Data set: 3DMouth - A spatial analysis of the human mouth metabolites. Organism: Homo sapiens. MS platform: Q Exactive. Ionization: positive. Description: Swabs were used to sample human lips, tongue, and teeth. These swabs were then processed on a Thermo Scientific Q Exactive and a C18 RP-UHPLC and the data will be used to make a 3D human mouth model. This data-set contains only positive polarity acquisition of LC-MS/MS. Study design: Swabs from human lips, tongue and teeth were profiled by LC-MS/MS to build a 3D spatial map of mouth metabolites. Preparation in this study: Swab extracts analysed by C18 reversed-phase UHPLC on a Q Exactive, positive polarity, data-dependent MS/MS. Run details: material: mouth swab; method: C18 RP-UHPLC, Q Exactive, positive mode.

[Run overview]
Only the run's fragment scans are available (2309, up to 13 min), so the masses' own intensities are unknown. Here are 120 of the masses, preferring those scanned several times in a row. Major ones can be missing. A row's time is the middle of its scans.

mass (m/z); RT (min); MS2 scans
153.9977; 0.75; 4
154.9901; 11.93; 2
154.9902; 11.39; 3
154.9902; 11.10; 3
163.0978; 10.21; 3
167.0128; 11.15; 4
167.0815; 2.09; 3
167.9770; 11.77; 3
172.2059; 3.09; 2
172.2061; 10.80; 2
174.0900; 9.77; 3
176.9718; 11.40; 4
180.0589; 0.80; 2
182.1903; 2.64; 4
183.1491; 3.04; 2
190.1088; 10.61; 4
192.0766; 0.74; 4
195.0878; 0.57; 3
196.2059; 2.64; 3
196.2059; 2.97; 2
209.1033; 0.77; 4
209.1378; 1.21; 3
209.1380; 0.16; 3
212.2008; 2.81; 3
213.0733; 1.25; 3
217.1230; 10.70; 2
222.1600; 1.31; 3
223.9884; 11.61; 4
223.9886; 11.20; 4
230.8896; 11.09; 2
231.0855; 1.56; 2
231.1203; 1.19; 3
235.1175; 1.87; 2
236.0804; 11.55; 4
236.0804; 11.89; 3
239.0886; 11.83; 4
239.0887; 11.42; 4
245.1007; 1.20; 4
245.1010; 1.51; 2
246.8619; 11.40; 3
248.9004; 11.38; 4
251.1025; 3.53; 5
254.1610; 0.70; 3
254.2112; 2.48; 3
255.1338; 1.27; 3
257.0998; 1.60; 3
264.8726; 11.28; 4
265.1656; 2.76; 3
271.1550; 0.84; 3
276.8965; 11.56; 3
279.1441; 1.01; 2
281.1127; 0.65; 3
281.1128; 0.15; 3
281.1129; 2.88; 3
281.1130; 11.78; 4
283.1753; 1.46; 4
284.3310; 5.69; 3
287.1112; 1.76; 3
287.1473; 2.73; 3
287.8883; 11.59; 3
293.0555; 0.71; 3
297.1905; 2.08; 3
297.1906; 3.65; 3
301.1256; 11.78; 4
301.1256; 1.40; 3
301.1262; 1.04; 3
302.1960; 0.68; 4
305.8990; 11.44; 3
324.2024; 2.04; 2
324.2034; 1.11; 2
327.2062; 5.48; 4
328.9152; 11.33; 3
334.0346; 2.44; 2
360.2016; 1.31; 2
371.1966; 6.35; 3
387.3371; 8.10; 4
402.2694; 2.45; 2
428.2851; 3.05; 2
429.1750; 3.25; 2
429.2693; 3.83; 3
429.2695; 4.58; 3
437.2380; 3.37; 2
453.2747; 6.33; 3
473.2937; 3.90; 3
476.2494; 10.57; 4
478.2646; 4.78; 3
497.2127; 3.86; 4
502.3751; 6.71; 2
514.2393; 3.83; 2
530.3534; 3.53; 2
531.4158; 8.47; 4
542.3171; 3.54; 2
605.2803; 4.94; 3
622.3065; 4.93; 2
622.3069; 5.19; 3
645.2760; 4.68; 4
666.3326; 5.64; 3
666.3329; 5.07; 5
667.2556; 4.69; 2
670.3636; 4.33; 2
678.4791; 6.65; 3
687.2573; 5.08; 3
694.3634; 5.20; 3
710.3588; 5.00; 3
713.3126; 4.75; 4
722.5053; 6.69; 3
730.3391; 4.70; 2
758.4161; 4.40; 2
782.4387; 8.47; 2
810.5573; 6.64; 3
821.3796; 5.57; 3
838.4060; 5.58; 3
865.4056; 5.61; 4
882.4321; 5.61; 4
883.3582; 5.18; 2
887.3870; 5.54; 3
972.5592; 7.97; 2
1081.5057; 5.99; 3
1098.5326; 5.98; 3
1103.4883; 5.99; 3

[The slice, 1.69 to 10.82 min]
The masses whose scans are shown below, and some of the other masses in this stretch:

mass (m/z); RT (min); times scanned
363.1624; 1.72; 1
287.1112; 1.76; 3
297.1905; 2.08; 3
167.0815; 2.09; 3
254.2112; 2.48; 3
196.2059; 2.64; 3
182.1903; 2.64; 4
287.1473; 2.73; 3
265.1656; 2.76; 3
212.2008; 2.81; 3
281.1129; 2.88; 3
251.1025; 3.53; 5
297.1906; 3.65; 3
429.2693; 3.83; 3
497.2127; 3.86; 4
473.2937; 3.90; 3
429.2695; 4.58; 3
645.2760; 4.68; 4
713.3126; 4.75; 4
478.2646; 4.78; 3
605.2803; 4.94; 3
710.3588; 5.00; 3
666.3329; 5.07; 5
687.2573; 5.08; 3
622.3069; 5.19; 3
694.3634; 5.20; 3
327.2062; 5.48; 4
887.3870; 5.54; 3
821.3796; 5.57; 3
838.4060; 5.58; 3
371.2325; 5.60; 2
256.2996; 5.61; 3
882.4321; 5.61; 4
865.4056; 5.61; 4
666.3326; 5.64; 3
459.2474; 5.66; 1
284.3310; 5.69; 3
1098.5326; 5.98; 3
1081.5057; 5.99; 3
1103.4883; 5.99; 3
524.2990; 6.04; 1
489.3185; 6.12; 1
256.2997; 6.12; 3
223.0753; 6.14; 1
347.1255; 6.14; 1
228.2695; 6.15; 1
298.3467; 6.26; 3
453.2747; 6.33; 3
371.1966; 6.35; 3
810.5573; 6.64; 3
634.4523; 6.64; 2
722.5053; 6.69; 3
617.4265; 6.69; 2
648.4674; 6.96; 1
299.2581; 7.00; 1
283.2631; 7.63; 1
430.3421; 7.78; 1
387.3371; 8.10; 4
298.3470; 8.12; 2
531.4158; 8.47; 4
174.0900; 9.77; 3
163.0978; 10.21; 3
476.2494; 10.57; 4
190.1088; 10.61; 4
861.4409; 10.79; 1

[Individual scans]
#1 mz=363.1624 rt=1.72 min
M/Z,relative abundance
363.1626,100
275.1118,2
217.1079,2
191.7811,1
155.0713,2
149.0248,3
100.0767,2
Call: C16H27O9+; most likely C16H26O9 as [M+H]+. No structure assigned. Class: Carboxylic acids and derivatives. This scan alone may not settle the call.
Structure candidates for C16H26O9 [M+H]+, most likely first:
  O=C(O)CCCCC(=O)OCCOCCOC(=O)CCCCC(=O)O (0.45)
  something else (0.55)
Assigned peaks:
  363.1626: C16H27O9+ (precursor)
  275.1118: C12H19O7+ (loss of C4H8O2)
  217.1079: C10H17O5+ (loss of C6H10O4)
  149.0248: C8H5O3+

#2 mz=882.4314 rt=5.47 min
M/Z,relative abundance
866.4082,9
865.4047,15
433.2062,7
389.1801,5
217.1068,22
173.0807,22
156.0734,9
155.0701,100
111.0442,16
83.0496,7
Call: C40H68NO20+; most likely C40H64O20 as [M+NH4]+. No structure assigned.
Assigned peaks:
  866.4082: C39H64NO20+ (loss of CH4)
  865.4047: C40H65O20+ (loss of NH3)
  217.1068: C10H17O5+
  173.0807: C8H13O4+
  111.0442: C6H7O2+
  83.0496: C5H7O+

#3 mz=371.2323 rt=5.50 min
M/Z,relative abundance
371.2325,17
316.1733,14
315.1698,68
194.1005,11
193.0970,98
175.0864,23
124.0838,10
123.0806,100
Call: C22H31N2O3+; most likely C22H30N2O3 as [M+H]+. No structure assigned.
Assigned peaks:
  371.2325: C22H31N2O3+ (precursor)
  315.1698: C18H23N2O3+ (loss of C4H8)
  193.0970: C10H13N2O2+ (loss of C12H18O)
  175.0864: C10H11N2O+ (loss of C12H20O2)
  123.0806: C8H11O+

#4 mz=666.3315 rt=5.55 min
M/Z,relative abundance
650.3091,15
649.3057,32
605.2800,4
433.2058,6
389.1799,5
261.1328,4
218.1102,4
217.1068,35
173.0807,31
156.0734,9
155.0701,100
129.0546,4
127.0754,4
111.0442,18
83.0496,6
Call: C30H52NO15+; most likely C30H48O15 as [M+NH4]+. No structure assigned. Class: Carboxylic acids and derivatives.
Structure candidates for C30H48O15 [M+NH4]+, most likely first:
  O=C1CCCCC(=O)OCCOCCOC(=O)CCCCC(=O)OCCOCCOC(=O)CCCCC(=O)OCCOCCO1 (in silico) (0.21)
  something else (0.79)
Assigned peaks:
  649.3057: C30H49O15+ (loss of NH3)
  605.2800: C28H45O14+ (loss of C2H7NO)
  433.2058: C20H33O10+
  389.1799: C18H29O9+
  261.1328: C12H21O6+
  217.1068: C10H17O5+
  173.0807: C8H13O4+
  129.0546: C6H9O3+
  127.0754: C7H11O2+
  111.0442: C6H7O2+
  83.0496: C5H7O+

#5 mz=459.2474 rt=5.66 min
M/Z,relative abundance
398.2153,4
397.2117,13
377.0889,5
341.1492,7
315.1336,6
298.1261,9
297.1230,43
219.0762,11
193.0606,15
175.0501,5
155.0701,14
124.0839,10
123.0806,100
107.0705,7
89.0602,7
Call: C25H35N2O6+; most likely C25H34N2O6 as [M+H]+. No structure assigned.
Assigned peaks:
  397.2117: C23H29N2O4+ (loss of C2H6O2)
  341.1492: C19H21N2O4+ (loss of C6H14O2)
  315.1336: C17H19N2O4+ (loss of C8H16O2)
  297.1230: C17H17N2O3+ (loss of C8H18O3)
  219.0762: C11H11N2O3+
  193.0606: C9H9N2O3+
  175.0501: C9H7N2O2+
  123.0806: C8H11O+
  107.0705: C4H11O3+

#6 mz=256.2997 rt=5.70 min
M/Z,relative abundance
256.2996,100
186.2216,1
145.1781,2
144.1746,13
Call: The ion is C17H38N+.
Assigned peaks:
  256.2996: C17H38N+ (precursor)
  186.2216: C12H28N+ (loss of C5H10)
  144.1746: C9H22N+ (loss of C8H16)

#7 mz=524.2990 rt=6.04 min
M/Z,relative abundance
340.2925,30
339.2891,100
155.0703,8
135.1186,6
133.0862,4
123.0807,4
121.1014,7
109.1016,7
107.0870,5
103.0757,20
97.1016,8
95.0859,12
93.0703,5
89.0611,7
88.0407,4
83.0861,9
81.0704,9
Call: The ion is C24H47NO9P+.
Assigned peaks:
  339.2891: C21H39O3+ (loss of C3H8NO6P)
  135.1186: C10H15+
  123.0807: C8H11O+
  121.1014: C9H13+
  109.1016: C8H13+
  107.0870: C8H11+
  103.0757: C5H11O2+
  97.1016: C7H13+
  95.0859: C7H11+
  93.0703: C7H9+
  89.0611: C4H9O2+
  88.0407: C3H6NO2+
  83.0861: C6H11+
  81.0704: C6H9+

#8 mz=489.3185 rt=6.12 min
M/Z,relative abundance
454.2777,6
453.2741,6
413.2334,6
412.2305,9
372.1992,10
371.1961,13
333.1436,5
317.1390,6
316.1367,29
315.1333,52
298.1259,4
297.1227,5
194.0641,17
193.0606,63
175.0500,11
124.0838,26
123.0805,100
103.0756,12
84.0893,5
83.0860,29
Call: Best ion formula, uncertain: C27H42N3O5+. What was isolated is the M+1 isotope of that ion.

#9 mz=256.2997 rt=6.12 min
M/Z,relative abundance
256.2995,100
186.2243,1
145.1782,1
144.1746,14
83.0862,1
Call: The ion is C17H38N+. Class: Organonitrogen compounds.
Assigned peaks:
  256.2995: C17H38N+ (precursor)
  144.1746: C9H22N+ (loss of C8H16)
  83.0862: C6H11+

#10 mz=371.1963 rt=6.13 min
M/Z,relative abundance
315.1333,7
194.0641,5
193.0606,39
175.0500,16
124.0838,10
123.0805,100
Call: C21H27N2O4+; most likely C21H26N2O4 as [M+H]+. No structure assigned.
Assigned peaks:
  315.1333: C17H19N2O4+ (loss of C4H8)
  193.0606: C9H9N2O3+ (loss of C12H18O)
  175.0500: C9H7N2O2+ (loss of C12H20O2)
  123.0805: C8H11O+

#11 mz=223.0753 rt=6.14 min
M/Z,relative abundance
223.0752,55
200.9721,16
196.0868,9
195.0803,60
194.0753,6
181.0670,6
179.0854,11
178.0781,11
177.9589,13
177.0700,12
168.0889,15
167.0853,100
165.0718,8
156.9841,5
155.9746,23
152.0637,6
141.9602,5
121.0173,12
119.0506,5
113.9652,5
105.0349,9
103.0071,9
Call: The ion is C15H11O2+.
Assigned peaks:
  223.0752: C15H11O2+ (precursor)
  195.0803: C14H11O+ (loss of CO)
  181.0670: C13H9O+ (loss of C2H2O)
  179.0854: C14H11+ (loss of CO2)
  177.0700: C14H9+ (loss of CH2O2)
  167.0853: C13H11+ (loss of C2O2)
  165.0718: C13H9+ (loss of C2H2O2)
  119.0506: C8H7O+ (loss of C7H4O)
  105.0349: C7H5O+ (loss of C8H6O)

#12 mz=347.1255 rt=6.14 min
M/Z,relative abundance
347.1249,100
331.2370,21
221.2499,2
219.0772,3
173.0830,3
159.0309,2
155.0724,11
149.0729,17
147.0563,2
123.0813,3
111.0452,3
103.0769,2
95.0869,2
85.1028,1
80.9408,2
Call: The ion is C20H20NaO4+. This ion alone may not settle the call.

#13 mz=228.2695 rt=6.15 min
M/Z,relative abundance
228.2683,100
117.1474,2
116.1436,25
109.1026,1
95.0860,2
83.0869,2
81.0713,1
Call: The ion is C15H34N+.
Assigned peaks:
  228.2683: C15H34N+ (precursor)
  116.1436: C7H18N+ (loss of C8H16)
  83.0869: C6H11+

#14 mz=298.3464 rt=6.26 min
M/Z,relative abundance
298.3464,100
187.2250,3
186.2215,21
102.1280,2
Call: The ion is C20H44N+. Class: Organonitrogen compounds.
Assigned peaks:
  298.3464: C20H44N+ (precursor)
  186.2215: C12H28N+ (loss of C8H16)
  102.1280: C6H16N+ (loss of C14H28)

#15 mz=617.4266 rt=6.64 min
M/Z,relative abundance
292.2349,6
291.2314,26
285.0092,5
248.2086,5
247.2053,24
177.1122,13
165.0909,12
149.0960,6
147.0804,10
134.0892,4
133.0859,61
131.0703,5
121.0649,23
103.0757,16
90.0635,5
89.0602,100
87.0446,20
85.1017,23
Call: Likely Nonoxynol-9, CCCCCCCCCc1ccc(OCCOCCOCCOCCOCCOCCOCCOCCOCCO)cc1 or a close isomer (C33H60O10, [M+H]+).
Structure candidates for C33H60O10 [M+H]+, most likely first:
  Nonoxynol-9, CCCCCCCCCc1ccc(OCCOCCOCCOCCOCCOCCOCCOCCOCCO)cc1 (0.38)
  CCC(C)CC(C)(CC)c1ccc(OCCOCCOCCOCCOCCOCCOCCOCCOCCO)cc1 (0.13)
  CCC(C)CCC(CC)c1ccc(OCCOCCOCCOCCOCCOCCOCCOCCOCCO)cc1 (0.09)
  CCCCCCC(C)(C)c1ccc(OCCOCCOCCOCCOCCOCCOCCOCCOCCO)cc1 (0.06)
  something else (0.34)
Assigned peaks:
  291.2314: C19H31O2+
  247.2053: C17H27O+
  177.1122: C8H17O4+
  165.0909: C10H13O2+
  149.0960: C10H13O+
  147.0804: C10H11O+
  131.0703: C6H11O3+
  121.0649: C8H9O+
  103.0757: C5H11O2+
  89.0602: C4H9O2+
  87.0446: C4H7O2+
  85.1017: C6H13+

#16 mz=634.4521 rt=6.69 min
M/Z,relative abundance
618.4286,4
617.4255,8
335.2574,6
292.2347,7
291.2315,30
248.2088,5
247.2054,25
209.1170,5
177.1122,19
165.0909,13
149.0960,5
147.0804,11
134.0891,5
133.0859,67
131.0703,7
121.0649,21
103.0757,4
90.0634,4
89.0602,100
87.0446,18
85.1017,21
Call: Appears at about the same time as scan 15, and together they fit one molecule, C33H60O10, as [M+H]+ there and [M+NH4]+ here. Nonoxynol-9, C33H60O10, [M+NH4]+, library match (level 2). SMILES CCCCCCCCCc1ccc(OCCOCCOCCOCCOCCOCCOCCOCCOCCO)cc1.
Assigned peaks:
  617.4255: C33H61O10+ (loss of NH3)
  335.2574: C21H35O3+ (*CCOCCOCCOc1ccc(CCCCCCCCC)cc1)
  291.2315: C19H31O2+ (*CCOCCOc1ccc(CCCCCCCCC)cc1)
  247.2054: C17H27O+ (*CCOc1ccc(CCCCCCCCC)cc1)
  209.1170: C12H17O3+
  177.1122: C8H17O4+ (*CCOCCOCCOCCO)
  165.0909: C10H13O2+
  149.0960: C10H13O+
  147.0804: C10H11O+
  131.0703: C6H11O3+
  121.0649: C8H9O+
  89.0602: C4H9O2+ (*CCOCCO)
  87.0446: C4H7O2+
  85.1017: C6H13+ (*CCCCCC)

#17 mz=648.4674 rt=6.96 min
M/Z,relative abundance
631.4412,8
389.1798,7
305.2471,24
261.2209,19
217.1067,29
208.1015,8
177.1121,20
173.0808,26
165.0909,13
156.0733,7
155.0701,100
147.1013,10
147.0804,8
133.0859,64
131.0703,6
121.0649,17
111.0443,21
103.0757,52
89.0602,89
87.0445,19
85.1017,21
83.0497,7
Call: C34H66NO10+; most likely C34H62O10 as [M+NH4]+. No structure assigned.
Assigned peaks:
  631.4412: C34H63O10+ (loss of NH3)
  305.2471: C20H33O2+
  261.2209: C18H29O+
  217.1067: C10H17O5+
  173.0808: C8H13O4+
  165.0909: C10H13O2+
  147.1013: C7H15O3+
  147.0804: C10H11O+
  131.0703: C6H11O3+
  121.0649: C8H9O+
  111.0443: C6H7O2+
  103.0757: C5H11O2+
  87.0445: C4H7O2+
  85.1017: C6H13+
  83.0497: C5H7O+

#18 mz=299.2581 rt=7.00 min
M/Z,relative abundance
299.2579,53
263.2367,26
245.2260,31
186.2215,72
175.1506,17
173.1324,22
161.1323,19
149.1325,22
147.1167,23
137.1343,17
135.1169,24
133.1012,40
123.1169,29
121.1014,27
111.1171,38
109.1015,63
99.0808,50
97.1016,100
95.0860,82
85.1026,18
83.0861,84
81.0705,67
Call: The ion is C18H35O3+.
Assigned peaks:
  299.2579: C18H35O3+ (precursor)
  263.2367: C18H31O+ (loss of 2 H2O)
  245.2260: C18H29+ (loss of 3 H2O)
  161.1323: C12H17+
  149.1325: C11H17+
  147.1167: C11H15+
  137.1343: C10H17+ (loss of C8H18O3)
  135.1169: C10H15+
  123.1169: C9H15+ (loss of C9H20O3)
  121.1014: C9H13+
  111.1171: C8H15+ (loss of C10H20O3)
  109.1015: C8H13+ (loss of C10H22O3)
  99.0808: C6H11O+
  97.1016: C7H13+
  95.0860: C7H11+
  85.1026: C6H13+
  83.0861: C6H11+
  81.0705: C6H9+

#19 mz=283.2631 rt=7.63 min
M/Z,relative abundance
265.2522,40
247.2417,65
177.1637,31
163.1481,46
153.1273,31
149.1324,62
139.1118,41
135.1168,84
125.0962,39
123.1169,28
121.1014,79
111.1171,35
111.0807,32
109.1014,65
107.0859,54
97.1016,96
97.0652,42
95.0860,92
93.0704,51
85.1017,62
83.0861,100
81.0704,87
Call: The ion is C18H35O2+.
Assigned peaks:
  265.2522: C18H33O+ (loss of H2O)
  247.2417: C18H31+ (loss of 2 H2O)
  153.1273: C10H17O+ (loss of C8H18O)
  149.1324: C11H17+
  139.1118: C9H15O+ (loss of C9H20O)
  135.1168: C10H15+
  125.0962: C8H13O+ (loss of C10H22O)
  123.1169: C9H15+ (loss of C9H20O2)
  121.1014: C9H13+
  111.1171: C8H15+ (loss of C10H20O2)
  111.0807: C7H11O+ (loss of C11H24O)
  109.1014: C8H13+ (loss of C10H22O2)
  107.0859: C8H11+
  97.1016: C7H13+ (loss of C11H22O2)
  97.0652: C6H9O+ (loss of C12H26O)
  95.0860: C7H11+ (loss of C11H24O2)
  93.0704: C7H9+
  85.1017: C6H13+ (loss of C12H22O2)
  83.0861: C6H11+
  81.0704: C6H9+

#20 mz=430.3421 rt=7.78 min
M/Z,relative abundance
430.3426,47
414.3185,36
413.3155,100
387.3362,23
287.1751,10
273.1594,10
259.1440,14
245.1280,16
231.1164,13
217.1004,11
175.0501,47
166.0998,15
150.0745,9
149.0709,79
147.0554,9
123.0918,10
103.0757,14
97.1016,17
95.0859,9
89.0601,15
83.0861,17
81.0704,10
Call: The ion is C26H44N3O2+.
Assigned peaks:
  430.3426: C26H44N3O2+ (precursor)
  413.3155: C26H41N2O2+ (loss of NH3)
  387.3362: C25H43N2O+ (loss of HNCO)
  287.1751: C17H23N2O2+ (loss of C9H21N)
  273.1594: C16H21N2O2+ (loss of C10H23N)
  259.1440: C15H19N2O2+ (loss of C11H25N)
  245.1280: C14H17N2O2+ (loss of C12H27N)
  231.1164: C18H15+
  217.1004: C17H13+
  175.0501: C9H7N2O2+
  149.0709: C8H9N2O+
  147.0554: C8H7N2O+
  123.0918: C7H11N2+
  103.0757: C5H11O2+
  97.1016: C7H13+
  95.0859: C7H11+
  83.0861: C6H11+
  81.0704: C6H9+

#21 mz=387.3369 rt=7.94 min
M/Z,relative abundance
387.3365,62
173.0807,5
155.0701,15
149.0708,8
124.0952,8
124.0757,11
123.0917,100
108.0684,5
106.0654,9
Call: C25H43N2O+; most likely C25H42N2O as [M+H]+. No structure assigned.
Assigned peaks:
  387.3365: C25H43N2O+ (precursor)
  149.0708: C8H9N2O+
  124.0757: C7H10NO+
  123.0917: C7H11N2+
  106.0654: C7H8N+

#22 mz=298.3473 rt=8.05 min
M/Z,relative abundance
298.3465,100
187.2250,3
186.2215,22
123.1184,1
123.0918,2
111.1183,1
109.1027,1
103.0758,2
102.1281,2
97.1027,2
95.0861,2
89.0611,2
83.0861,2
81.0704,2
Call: The ion is C20H44N+.
Assigned peaks:
  298.3465: C20H44N+ (precursor)
  186.2215: C12H28N+ (loss of C8H16)
  111.1183: C8H15+
  102.1281: C6H16N+ (loss of C14H28)
  97.1027: C7H13+
  83.0861: C6H11+

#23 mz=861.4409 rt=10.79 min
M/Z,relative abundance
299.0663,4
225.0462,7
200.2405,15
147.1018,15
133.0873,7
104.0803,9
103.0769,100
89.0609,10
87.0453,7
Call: By mass alone: 103.0769 C5H11O2+, 89.0609 C4H9O2+, 87.0453 C4H7O2+. No formula scored well. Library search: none.

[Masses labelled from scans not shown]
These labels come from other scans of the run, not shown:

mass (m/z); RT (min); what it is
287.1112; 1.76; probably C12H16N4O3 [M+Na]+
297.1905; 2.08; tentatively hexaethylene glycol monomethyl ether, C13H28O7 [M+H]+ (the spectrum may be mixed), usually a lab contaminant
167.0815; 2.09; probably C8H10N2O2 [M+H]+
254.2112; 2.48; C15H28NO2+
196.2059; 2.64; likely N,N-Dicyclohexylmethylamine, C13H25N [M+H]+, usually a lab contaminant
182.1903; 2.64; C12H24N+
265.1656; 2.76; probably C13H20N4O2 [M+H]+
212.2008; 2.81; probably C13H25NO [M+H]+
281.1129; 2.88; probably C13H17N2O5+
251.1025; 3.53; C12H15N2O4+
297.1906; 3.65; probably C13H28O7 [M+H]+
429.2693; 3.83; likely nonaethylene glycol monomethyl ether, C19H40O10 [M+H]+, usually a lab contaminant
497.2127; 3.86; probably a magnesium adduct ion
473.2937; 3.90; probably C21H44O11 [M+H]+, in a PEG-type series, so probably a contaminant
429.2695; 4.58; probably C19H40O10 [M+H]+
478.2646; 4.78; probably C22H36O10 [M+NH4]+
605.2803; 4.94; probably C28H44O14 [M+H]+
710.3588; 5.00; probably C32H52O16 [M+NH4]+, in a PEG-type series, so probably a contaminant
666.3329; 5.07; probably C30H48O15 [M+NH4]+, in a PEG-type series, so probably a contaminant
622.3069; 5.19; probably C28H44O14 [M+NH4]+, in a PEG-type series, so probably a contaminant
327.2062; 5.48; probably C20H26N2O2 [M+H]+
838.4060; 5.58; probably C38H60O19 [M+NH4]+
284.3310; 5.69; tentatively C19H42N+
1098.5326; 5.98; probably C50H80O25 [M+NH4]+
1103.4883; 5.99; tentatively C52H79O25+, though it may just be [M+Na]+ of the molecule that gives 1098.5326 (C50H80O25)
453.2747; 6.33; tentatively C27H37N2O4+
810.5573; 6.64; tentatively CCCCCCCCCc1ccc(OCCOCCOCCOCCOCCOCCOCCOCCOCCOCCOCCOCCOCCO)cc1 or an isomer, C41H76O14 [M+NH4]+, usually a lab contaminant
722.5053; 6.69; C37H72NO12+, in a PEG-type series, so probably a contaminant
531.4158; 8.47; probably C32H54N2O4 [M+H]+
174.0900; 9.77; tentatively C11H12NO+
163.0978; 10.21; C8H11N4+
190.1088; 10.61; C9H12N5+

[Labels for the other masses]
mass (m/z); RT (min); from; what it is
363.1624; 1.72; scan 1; probably C16H26O9 [M+H]+
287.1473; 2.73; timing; probably [M+Na]+ of the molecule that gives 265.1656 (C13H20N4O2)
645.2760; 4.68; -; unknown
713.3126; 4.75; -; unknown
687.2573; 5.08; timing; probably [M+K]+ of the molecule that gives 666.3329 (C30H48O15), in a PEG-type series, so probably a contaminant
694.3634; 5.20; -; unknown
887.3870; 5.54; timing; probably [M+Na]+ of the molecule that gives 882.4321 (C40H64O20)
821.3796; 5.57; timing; probably [M+H]+ of the molecule that gives 838.4060 (C38H60O19)
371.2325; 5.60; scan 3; probably C22H30N2O3 [M+H]+
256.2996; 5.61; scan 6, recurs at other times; C17H38N+ (perhaps background, or a peak's tail)
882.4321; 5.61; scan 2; probably C40H64O20 [M+NH4]+
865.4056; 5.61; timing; probably [M+H]+ of the molecule that gives 882.4321 (C40H64O20)
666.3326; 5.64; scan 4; probably C30H48O15 [M+NH4]+
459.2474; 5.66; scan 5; probably C25H34N2O6 [M+H]+
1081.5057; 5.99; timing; probably [M+H]+ of the molecule that gives 1098.5326 (C50H80O25)
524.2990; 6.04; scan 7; C24H47NO9P+
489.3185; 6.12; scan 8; perhaps an isotope peak of C27H42N3O5+
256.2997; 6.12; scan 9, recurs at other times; C17H38N+ (perhaps background, or a peak's tail)
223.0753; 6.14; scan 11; C15H11O2+
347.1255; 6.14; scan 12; probably C20H20NaO4+
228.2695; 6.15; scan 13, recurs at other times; C15H34N+ (perhaps background, or a peak's tail)
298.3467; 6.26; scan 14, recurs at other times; C20H44N+ (perhaps background, or a peak's tail)
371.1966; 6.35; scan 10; probably C21H26N2O4 [M+H]+
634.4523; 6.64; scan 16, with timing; probably [M+NH4]+ of the molecule that gives 617.4265 (likely Nonoxynol-9 or an isomer), usually a lab contaminant
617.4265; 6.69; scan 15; likely Nonoxynol-9 or an isomer, C33H60O10 [M+H]+, usually a lab contaminant
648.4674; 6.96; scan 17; probably C34H62O10 [M+NH4]+
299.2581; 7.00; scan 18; C18H35O3+
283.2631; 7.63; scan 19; C18H35O2+
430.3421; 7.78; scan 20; C26H44N3O2+
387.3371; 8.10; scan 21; probably C25H42N2O [M+H]+
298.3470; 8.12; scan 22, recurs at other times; C20H44N+ (perhaps background, or a peak's tail)
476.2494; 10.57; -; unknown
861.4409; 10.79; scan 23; unknown

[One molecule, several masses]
- At 2.76 min, 2 masses probably come from one molecule, C13H20N4O2: 265.1656 [M+H]+ and 287.1473 [M+Na]+.
- At 5.07 min, 2 masses probably come from one molecule, C30H48O15, in a PEG-type series, so probably a contaminant: 666.3329 [M+NH4]+ and 687.2573 [M+K]+.
- At 5.58 min, 2 masses probably come from one molecule, C38H60O19: 838.4060 [M+NH4]+ and 821.3796 [M+H]+.
- At 5.61 min, 3 masses probably come from one molecule, C40H64O20: 882.4321 [M+NH4]+, 865.4056 [M+H]+ and 887.3870 [M+Na]+.
- At 5.98 min, 2 masses probably come from one molecule, C50H80O25: 1098.5326 [M+NH4]+ and 1081.5057 [M+H]+.
- At 6.69 min, 2 masses probably come from one molecule, likely Nonoxynol-9 or an isomer (C33H60O10), usually a lab contaminant: 617.4265 [M+H]+ and 634.4523 [M+NH4]+.